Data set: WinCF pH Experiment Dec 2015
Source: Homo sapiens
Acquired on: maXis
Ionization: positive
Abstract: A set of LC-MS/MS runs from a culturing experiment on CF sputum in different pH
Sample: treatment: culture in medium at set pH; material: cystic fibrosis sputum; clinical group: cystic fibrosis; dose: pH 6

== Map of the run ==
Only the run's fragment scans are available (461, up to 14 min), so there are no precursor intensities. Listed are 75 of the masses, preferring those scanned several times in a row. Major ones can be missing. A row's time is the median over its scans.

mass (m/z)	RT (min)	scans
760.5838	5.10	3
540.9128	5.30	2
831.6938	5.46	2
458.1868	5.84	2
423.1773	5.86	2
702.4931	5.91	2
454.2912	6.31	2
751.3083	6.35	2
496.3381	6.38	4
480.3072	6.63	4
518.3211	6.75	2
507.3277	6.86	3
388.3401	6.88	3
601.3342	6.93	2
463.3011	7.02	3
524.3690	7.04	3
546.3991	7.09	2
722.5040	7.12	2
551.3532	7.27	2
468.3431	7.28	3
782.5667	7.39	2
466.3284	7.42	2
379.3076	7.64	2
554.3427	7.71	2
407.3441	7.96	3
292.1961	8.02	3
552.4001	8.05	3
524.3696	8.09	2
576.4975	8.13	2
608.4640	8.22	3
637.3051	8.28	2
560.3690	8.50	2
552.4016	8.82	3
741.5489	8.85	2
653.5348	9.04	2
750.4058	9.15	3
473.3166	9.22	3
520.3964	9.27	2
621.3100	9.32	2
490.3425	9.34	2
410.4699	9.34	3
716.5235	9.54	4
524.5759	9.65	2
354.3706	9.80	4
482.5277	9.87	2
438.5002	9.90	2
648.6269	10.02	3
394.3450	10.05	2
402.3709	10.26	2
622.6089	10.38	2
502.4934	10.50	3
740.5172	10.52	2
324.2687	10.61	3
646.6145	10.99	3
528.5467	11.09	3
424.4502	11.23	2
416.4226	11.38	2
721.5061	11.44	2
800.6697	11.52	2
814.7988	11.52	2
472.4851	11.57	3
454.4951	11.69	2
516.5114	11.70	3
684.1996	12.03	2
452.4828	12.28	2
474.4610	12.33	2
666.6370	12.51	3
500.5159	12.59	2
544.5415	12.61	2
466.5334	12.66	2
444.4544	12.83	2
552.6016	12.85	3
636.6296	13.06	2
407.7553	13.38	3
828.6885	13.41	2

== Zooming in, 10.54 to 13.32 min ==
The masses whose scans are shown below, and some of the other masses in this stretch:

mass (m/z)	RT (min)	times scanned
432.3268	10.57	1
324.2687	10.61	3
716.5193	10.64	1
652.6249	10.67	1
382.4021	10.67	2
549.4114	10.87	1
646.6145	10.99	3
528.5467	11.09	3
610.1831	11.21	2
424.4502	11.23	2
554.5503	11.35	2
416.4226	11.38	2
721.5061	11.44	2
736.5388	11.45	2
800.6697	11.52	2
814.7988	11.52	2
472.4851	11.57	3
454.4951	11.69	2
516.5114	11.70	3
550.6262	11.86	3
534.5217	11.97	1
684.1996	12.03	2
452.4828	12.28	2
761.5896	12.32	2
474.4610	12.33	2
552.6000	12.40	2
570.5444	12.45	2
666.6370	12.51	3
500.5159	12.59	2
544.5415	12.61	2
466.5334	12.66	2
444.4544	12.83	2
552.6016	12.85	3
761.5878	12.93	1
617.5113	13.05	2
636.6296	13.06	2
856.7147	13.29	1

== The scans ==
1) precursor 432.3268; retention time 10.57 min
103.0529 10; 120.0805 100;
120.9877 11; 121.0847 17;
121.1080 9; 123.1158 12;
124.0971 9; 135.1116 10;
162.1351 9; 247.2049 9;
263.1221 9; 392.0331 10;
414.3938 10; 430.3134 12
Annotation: By mass alone: 135.1116 C5H15N2O2+, 123.1158 C9H15+, 120.0805 C8H10N+. Formula candidates: C23H46NO6+, score 0.08.

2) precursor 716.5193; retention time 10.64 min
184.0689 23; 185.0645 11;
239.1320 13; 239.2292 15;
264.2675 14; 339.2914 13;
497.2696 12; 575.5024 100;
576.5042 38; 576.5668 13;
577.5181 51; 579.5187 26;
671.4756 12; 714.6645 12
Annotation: Ion formula C39H75NO8P+; adduct and structure open.
Fragment ions: 264.2675: C18H34N+; 339.2914: C24H37N+•; 575.5024: C37H67O4+ (loss of C2H8NO4P); 576.5668: C38H74NO2+ (loss of CHO6P); 577.5181: C37H69O4+ (loss of C2H6NO4P)

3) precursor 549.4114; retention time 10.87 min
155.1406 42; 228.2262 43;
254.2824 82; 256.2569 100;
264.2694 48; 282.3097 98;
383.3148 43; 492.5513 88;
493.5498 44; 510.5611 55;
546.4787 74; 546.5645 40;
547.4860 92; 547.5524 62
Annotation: Best ion formula, uncertain: C31H58NaO6+. This scan alone may not settle the call. Much of the strong signal is not assigned to this ion.

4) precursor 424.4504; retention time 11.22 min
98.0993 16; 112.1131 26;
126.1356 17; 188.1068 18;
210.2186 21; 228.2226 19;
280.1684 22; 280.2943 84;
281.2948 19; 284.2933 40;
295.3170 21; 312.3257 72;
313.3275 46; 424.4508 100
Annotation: Best ion formula, uncertain: C28H58NO+. This scan alone may not settle the call. Much of the strong signal is not assigned to this ion.

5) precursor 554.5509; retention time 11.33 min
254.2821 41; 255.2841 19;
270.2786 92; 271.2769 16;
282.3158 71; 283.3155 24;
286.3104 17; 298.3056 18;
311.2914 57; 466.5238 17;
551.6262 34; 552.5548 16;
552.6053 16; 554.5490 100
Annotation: Formula candidates: C35H72NO3+, score 0.25.

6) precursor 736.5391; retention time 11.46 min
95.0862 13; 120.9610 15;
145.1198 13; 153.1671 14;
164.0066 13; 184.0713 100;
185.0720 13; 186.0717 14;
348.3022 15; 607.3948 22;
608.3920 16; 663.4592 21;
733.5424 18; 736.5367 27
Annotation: A weak lead: PS O-33:0, C39H78NO9P, [M+H]+. This scan alone may not settle the call.
Fragment ions: 95.0862: C7H11+; 607.3948: C31H60O9P+ (loss of C8H19N); 608.3920: C30H59NO9P+ (loss of C9H20); 663.4592: C35H68O9P+ (loss of C4H11N)

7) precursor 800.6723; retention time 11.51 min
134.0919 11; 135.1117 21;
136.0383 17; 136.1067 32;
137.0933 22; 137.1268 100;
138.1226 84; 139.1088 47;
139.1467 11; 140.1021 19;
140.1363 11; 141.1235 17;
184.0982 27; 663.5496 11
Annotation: By mass alone: 139.1467 C10H19+, 135.1117 C5H15N2O2+.

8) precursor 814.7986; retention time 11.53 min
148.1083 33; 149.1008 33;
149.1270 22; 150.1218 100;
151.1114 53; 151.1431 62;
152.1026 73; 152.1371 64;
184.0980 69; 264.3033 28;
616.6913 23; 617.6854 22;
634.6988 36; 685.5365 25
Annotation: By mass alone: 149.1270 C6H17N2O2+.

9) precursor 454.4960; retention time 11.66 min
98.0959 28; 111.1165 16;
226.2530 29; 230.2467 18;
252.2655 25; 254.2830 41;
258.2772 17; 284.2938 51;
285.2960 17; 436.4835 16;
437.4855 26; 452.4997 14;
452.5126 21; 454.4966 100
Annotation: Best ion formula, uncertain: C30H64NO+.

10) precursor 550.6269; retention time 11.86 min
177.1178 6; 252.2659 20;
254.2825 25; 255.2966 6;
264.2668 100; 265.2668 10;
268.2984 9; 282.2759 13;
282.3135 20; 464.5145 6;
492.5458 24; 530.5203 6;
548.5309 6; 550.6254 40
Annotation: Best ion formula, uncertain: C38H80N+.

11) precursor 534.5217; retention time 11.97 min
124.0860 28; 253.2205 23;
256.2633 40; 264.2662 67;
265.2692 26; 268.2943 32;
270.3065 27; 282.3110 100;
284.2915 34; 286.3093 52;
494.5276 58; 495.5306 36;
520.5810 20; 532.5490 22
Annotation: [M+H-H2O]+ of Cer 18:1;O2/17:0, C35H69NO3 (rule-based lipid annotation). Double-bond positions are not determined.
Fragment ions: 256.2633: C16H34NO+; 264.2662: C18H34N+; 286.3093: C18H40NO+

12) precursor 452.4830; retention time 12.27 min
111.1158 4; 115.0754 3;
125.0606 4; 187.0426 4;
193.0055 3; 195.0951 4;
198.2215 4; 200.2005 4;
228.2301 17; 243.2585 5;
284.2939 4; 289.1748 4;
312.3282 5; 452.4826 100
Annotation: Best ion formula, uncertain: C30H62NO+. This scan alone may not settle the call.

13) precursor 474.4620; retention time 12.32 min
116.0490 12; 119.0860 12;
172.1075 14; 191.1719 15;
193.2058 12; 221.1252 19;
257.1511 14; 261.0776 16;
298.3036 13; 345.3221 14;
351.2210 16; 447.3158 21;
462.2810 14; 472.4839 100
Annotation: Best ion formula, uncertain: C30H61NNaO+. Another ion of the same compound would help confirm this. Much of the strong signal is not assigned to this ion.

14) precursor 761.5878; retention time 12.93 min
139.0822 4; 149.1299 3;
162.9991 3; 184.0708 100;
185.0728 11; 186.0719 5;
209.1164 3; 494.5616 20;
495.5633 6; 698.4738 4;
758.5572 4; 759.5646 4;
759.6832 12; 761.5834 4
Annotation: Best ion formula, uncertain: C42H83NO8P+. What was isolated is the M+1 isotope of that ion.

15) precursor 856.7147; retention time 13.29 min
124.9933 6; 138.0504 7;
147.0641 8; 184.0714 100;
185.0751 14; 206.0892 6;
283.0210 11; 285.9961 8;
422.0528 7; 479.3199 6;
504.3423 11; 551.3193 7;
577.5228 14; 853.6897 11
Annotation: ether phosphatidylcholine; PC O-42:2; C50H98NO7P; [M+H]+. Only the total of carbons and double bonds is known.
Fragment ions: 147.0641: C6H11O4+; 504.3423: C26H51NO6P+

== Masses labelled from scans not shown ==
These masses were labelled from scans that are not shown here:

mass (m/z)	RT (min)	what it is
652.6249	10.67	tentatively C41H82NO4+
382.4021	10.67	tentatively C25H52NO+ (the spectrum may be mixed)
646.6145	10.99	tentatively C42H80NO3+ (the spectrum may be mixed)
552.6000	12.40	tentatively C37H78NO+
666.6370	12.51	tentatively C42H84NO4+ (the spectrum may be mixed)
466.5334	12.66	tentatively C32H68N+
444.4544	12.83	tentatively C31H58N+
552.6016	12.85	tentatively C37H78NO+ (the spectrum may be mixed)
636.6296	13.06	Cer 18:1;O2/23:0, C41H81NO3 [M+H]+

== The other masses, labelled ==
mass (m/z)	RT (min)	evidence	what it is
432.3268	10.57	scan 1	unlabelled
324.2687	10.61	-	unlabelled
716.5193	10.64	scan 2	C39H75NO8P+
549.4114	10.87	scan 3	tentatively C31H58NaO6+ (the spectrum may be mixed)
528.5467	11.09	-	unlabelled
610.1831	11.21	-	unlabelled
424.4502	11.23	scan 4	tentatively C28H58NO+ (the spectrum may be mixed)
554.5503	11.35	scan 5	unlabelled
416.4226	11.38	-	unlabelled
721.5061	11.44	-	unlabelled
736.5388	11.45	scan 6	tentatively PS O-33:0, C39H78NO9P [M+H]+
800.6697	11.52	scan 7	unlabelled
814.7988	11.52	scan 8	unlabelled
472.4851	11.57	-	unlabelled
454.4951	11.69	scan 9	tentatively C30H64NO+
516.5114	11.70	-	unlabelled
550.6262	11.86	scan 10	tentatively C38H80N+
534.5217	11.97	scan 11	Cer 18:1;O2/17:0, C35H69NO3 [M+H-H2O]+
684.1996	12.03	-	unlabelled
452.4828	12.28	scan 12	tentatively C30H62NO+
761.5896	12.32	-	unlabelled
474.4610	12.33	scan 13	tentatively C30H61NNaO+ (the spectrum may be mixed)
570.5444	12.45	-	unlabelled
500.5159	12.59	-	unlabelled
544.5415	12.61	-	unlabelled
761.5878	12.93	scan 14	perhaps an isotope peak of C42H83NO8P+
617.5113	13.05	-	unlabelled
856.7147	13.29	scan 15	PC O-42:2, C50H98NO7P [M+H]+